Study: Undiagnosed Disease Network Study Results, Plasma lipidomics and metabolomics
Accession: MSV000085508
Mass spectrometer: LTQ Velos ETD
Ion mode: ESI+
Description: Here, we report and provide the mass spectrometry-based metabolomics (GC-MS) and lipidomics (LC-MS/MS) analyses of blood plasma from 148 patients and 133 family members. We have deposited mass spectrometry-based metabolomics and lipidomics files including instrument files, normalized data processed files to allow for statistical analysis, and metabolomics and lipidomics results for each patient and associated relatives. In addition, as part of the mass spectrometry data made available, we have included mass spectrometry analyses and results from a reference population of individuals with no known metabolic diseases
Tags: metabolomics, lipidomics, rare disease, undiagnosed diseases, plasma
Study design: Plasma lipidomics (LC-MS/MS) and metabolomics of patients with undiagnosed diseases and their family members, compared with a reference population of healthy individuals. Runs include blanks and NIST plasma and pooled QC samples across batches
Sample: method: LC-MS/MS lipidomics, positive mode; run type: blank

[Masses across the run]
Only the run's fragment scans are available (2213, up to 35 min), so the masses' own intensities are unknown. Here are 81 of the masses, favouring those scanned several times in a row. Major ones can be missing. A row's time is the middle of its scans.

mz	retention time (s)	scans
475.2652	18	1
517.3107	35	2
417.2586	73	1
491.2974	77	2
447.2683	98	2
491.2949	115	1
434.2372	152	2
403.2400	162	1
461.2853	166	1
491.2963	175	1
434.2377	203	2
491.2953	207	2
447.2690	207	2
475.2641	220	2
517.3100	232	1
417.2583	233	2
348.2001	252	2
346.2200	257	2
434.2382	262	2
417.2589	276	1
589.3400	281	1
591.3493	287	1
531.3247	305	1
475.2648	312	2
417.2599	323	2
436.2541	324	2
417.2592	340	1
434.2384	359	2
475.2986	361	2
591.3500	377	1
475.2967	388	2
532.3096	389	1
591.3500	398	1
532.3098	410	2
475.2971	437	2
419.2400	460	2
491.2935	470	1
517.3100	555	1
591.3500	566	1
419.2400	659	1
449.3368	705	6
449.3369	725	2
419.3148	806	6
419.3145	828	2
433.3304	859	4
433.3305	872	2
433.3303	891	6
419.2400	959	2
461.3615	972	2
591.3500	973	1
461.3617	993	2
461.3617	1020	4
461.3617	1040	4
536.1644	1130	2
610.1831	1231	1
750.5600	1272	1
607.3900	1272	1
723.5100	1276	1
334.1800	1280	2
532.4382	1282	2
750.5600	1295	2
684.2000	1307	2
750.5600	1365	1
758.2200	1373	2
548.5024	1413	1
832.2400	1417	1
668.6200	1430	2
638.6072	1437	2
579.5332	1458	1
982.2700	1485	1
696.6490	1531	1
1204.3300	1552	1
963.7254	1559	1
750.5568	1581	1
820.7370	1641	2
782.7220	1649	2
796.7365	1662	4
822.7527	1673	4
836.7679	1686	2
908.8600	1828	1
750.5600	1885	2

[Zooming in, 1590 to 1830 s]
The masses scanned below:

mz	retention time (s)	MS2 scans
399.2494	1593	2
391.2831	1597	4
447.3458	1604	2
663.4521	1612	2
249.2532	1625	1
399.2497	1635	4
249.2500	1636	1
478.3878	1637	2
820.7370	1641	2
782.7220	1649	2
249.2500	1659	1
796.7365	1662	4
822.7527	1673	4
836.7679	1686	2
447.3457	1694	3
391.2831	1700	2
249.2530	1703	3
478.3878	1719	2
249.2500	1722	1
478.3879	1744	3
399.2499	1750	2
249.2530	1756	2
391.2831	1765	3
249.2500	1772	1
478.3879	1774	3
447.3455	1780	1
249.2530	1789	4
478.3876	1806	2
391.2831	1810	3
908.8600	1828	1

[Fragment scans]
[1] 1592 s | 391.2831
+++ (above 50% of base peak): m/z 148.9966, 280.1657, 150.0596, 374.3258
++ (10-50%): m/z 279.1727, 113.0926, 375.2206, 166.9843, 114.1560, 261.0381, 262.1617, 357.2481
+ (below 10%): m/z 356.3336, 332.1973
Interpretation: The ion is C24H39O4+. This scan alone may not settle the call. Much of the strong signal is not assigned to this ion.

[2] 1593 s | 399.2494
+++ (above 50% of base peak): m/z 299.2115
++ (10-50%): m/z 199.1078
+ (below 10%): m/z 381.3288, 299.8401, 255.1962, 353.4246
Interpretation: [M+H]+ of C18H39O7P, probably Tri(butoxyethyl)phosphate, CCCCOCCOP(=O)(OCCOCCCC)OCCOCCCC. Estimated probability 0.85. Class: Organic phosphoric acids and derivatives. This scan alone may not settle the call.
Peaks: 199.1078 C7H20O4P+
Possible structures for C18H39O7P [M+H]+ (probability): Tri(butoxyethyl)phosphate, CCCCOCCOP(=O)(OCCOCCCC)OCCOCCCC, p=85%; not listed, p=15%

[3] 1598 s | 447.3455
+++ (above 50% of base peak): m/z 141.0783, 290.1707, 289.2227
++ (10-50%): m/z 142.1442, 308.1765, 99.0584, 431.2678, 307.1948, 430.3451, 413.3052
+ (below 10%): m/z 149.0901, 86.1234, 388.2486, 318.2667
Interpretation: Ion formula probably C28H47O4+. This scan alone may not settle the call. Much of the strong signal is not assigned to this ion.

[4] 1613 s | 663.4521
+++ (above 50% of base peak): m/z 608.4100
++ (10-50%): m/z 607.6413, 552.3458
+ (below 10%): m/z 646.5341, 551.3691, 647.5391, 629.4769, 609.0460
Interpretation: Tentatively Tris(2,4-di-tert-butylphenyl)phosphate, CC(C)(C)c1ccc(OP(=O)(Oc2ccc(C(C)(C)C)cc2C(C)(C)C)Oc2ccc(C(C)(C)C)cc2C(C)(C)C)c(C(C)(C)C)c1 or a related isomer (C42H63O4P, [M+H]+). This scan alone may not settle the call. Estimated probability 0.53.
Possible structures for C42H63O4P [M+H]+ (probability): Tris(2,4-di-tert-butylphenyl)phosphate, CC(C)(C)c1ccc(OP(=O)(Oc2ccc(C(C)(C)C)cc2C(C)(C)C)Oc2ccc(C(C)(C)C)cc2C(C)(C)C)c(C(C)(C)C)c1, p=18%; tris(3,5-ditert-butylphenyl) phosphate, CC(C)(C)c1cc(OP(=O)(Oc2cc(C(C)(C)C)cc(C(C)(C)C)c2)Oc2cc(C(C)(C)C)cc(C(C)(C)C)c2)cc(C(C)(C)C)c1, p=4%; not listed, p=78%

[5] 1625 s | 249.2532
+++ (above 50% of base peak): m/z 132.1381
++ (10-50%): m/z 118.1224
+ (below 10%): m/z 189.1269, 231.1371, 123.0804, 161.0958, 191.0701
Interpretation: By mass alone: 132.1381 C7H18NO+, 118.1224 C6H16NO+.

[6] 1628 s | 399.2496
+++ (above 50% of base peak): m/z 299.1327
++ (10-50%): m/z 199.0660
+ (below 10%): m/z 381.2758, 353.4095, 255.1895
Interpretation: The ion is C18H40O7P+. This scan alone may not settle the call. Much of the strong signal is not assigned to this ion.

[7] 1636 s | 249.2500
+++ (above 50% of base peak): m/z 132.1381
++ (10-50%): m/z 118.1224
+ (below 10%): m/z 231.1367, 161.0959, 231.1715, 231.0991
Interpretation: Not annotated.

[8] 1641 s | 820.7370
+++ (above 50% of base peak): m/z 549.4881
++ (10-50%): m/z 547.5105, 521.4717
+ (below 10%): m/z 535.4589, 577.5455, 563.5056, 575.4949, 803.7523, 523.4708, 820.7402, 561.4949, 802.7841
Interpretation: Likely formula C51H94O6 ([M+NH4]+, ion C51H98NO6+). Estimated probability 0.93. Class: Glycerolipids. This scan alone may not settle the call.
Peaks: 523.4708 C33H63O4+; 547.5105 C36H67O3+; 549.4881 C35H65O4+; 563.5056 C36H67O4+; 820.7402 precursor

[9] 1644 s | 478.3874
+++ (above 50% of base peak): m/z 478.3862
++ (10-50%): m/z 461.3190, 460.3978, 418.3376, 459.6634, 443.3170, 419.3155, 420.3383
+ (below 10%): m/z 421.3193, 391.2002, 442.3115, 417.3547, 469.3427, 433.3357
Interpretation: Ion formula probably C29H52NO4+. This scan alone may not settle the call.

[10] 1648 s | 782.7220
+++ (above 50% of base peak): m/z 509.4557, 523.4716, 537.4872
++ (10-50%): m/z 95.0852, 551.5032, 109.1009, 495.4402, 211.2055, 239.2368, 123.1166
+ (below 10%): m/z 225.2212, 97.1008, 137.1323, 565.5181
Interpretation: Level 3: TG 45:0 | C48H92O6 | [M+NH4]+. Only the total of carbons and double bonds is known.
Peaks: 95.0852 C7H11+; 97.1008 C7H13+; 109.1009 C8H13+; 123.1166 C9H15+; 137.1323 C10H17+; 211.2055 C14H27O+; 225.2212 C15H29O+; 239.2368 C16H31O+; 495.4402 C31H59O4+; 509.4557 C32H61O4+; 523.4716 C33H63O4+; 537.4872 C34H65O4+; 551.5032 C35H67O4+; 565.5181 C36H69O4+

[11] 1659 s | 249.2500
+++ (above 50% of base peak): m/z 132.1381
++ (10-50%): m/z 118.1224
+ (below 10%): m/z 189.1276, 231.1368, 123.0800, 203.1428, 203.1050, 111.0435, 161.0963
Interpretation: Not annotated.

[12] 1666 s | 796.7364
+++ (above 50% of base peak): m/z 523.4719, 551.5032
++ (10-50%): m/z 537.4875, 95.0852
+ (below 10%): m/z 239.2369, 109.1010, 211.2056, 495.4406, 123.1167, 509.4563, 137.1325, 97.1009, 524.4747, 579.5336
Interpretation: Lipid: TG 46:0 (C49H94O6, [M+NH4]+). Only the total of carbons and double bonds is known.
Peaks: 95.0852 C7H11+; 97.1009 C7H13+; 109.1010 C8H13+; 123.1167 C9H15+; 137.1325 C10H17+; 211.2056 C14H27O+; 239.2369 C16H31O+; 495.4406 C31H59O4+; 509.4563 C32H61O4+; 523.4719 C33H63O4+; 537.4875 C34H65O4+; 551.5032 C35H67O4+

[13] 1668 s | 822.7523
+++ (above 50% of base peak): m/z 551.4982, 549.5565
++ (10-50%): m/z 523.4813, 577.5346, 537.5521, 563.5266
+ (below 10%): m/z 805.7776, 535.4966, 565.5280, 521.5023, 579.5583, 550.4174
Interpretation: The ion is C51H100NO6+. This scan alone may not settle the call.

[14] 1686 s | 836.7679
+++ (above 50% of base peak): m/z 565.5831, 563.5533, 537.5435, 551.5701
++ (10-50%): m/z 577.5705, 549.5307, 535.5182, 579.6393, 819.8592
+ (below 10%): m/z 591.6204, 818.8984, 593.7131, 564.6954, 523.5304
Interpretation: Ion formula probably C52H102NO6+.

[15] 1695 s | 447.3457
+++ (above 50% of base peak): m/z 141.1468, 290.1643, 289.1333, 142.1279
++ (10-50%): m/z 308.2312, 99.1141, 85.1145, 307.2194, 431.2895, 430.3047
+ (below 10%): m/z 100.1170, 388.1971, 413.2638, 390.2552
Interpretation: Ion formula probably C28H47O4+. Much of the strong signal is not assigned to this ion.

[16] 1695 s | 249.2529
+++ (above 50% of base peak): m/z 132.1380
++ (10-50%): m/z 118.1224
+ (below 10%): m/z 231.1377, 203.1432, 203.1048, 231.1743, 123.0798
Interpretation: By mass alone: 132.1380 C7H18NO+, 118.1224 C6H16NO+.

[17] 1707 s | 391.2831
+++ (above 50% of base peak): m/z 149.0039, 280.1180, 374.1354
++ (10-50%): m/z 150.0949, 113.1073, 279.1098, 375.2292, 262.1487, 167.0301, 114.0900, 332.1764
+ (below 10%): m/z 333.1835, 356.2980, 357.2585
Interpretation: Ion formula probably C24H39O4+. This scan alone may not settle the call. Much of the strong signal is not assigned to this ion.

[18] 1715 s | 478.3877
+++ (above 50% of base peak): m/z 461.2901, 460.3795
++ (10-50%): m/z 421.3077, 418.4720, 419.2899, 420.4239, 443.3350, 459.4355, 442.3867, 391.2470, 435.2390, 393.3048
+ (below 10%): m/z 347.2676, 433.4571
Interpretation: Ion formula probably C29H52NO4+.

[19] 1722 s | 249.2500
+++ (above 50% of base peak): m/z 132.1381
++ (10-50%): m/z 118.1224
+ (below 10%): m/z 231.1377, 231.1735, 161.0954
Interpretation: Not annotated.

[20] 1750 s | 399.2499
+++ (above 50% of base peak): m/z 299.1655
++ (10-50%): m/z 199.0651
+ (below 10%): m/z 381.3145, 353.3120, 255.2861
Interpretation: The ion is C18H40O7P+. This scan alone may not settle the call. Much of the strong signal is not assigned to this ion.

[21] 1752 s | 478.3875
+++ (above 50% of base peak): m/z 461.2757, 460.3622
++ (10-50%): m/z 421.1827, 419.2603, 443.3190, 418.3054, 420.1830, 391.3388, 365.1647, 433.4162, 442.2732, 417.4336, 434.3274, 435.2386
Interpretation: Ion formula probably C29H52NO4+.

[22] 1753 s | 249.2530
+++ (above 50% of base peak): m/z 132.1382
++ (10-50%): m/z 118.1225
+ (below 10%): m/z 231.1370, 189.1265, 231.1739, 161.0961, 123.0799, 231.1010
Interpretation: By mass alone: 132.1382 C7H18NO+, 118.1225 C6H16NO+.

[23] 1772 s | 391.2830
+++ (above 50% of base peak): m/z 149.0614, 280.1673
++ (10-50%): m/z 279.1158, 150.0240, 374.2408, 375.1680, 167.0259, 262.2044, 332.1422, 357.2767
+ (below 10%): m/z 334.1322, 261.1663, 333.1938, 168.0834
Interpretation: Ion formula probably C24H39O4+. Much of the strong signal is not assigned to this ion.

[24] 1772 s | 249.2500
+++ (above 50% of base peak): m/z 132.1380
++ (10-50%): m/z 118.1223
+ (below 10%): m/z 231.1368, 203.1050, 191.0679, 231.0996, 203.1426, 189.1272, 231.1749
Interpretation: No confident match or formula.

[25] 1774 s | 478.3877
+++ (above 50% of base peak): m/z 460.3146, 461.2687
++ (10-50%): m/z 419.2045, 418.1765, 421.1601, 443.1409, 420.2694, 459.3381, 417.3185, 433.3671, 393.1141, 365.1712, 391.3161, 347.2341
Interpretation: Ion formula probably C29H52NO4+. This scan alone may not settle the call.

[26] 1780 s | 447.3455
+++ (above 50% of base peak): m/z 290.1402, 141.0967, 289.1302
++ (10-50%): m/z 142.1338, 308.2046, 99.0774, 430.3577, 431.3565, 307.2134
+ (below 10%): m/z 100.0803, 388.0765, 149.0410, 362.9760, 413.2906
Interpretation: Ion formula probably C28H47O4+. This scan alone may not settle the call. Much of the strong signal is not assigned to this ion.

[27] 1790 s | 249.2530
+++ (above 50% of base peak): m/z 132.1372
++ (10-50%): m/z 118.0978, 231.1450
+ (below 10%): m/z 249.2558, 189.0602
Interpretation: By mass alone: 132.1372 C7H18NO+.

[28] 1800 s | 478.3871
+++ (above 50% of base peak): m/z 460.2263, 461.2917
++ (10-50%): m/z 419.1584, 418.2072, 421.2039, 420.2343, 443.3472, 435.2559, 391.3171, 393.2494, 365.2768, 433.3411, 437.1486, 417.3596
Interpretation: Ion formula probably C29H52NO4+. This scan alone may not settle the call.

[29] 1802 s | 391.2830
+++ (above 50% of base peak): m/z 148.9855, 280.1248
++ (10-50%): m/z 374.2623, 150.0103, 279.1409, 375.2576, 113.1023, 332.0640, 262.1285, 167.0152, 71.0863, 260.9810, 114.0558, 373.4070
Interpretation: The ion is C24H39O4+. This scan alone may not settle the call. Much of the strong signal is not assigned to this ion.

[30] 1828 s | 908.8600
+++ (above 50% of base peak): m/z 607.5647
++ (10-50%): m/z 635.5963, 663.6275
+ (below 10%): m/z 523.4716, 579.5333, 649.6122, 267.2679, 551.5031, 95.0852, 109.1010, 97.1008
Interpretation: Level 3: TG 54:0 | C57H110O6 | [M+NH4]+. Sum composition; the individual chains are not resolved.
Peaks: 267.2679 C18H35O+; 523.4716 C33H63O4+; 579.5333 C37H71O4+; 607.5647 C39H75O4+; 635.5963 C41H79O4+; 649.6122 C42H81O4+; 663.6275 C43H83O4+

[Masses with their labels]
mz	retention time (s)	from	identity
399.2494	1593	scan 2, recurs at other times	likely Tri(butoxyethyl)phosphate, C18H39O7P [M+H]+, usually a lab contaminant (perhaps background, or a peak's tail)
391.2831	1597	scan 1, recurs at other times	probably C24H39O4+ (the spectrum may be mixed) (perhaps background, or a peak's tail)
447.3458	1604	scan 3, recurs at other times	tentatively C28H47O4+ (the spectrum may be mixed) (perhaps background, or a peak's tail)
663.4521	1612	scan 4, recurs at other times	tentatively Tris(2,4-di-tert-butylphenyl)phosphate or an isomer, C42H63O4P [M+H]+, usually a lab contaminant (perhaps background, or a peak's tail)
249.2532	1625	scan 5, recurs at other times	unlabelled (perhaps background, or a peak's tail)
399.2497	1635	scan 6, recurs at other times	probably C18H40O7P+ (the spectrum may be mixed) (perhaps background, or a peak's tail)
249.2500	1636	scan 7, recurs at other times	unlabelled (perhaps background, or a peak's tail)
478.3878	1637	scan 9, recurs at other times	tentatively C29H52NO4+ (perhaps background, or a peak's tail)
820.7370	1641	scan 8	probably C51H94O6 [M+NH4]+
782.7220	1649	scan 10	TG 45:0, C48H92O6 [M+NH4]+
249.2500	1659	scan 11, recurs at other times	unlabelled (perhaps background, or a peak's tail)
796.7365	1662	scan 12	TG 46:0, C49H94O6 [M+NH4]+
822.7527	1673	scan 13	probably C51H100NO6+
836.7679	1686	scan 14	tentatively C52H102NO6+
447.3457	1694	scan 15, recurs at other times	tentatively C28H47O4+ (the spectrum may be mixed) (perhaps background, or a peak's tail)
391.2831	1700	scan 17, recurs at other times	tentatively C24H39O4+ (the spectrum may be mixed) (perhaps background, or a peak's tail)
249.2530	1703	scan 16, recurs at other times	unlabelled (perhaps background, or a peak's tail)
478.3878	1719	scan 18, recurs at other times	tentatively C29H52NO4+ (perhaps background, or a peak's tail)
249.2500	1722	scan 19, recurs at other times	unlabelled (perhaps background, or a peak's tail)
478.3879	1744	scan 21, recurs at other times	tentatively C29H52NO4+ (perhaps background, or a peak's tail)
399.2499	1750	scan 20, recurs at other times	probably C18H40O7P+ (the spectrum may be mixed) (perhaps background, or a peak's tail)
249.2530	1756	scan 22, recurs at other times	unlabelled (perhaps background, or a peak's tail)
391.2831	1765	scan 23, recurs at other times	tentatively C24H39O4+ (the spectrum may be mixed) (perhaps background, or a peak's tail)
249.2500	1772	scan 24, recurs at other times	unlabelled (perhaps background, or a peak's tail)
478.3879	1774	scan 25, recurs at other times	tentatively C29H52NO4+ (perhaps background, or a peak's tail)
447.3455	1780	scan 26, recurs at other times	tentatively C28H47O4+ (the spectrum may be mixed) (perhaps background, or a peak's tail)
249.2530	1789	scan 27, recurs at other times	unlabelled (perhaps background, or a peak's tail)
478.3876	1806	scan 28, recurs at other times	tentatively C29H52NO4+ (perhaps background, or a peak's tail)
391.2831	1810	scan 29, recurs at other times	probably C24H39O4+ (the spectrum may be mixed) (perhaps background, or a peak's tail)
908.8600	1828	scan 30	TG 54:0, C57H110O6 [M+NH4]+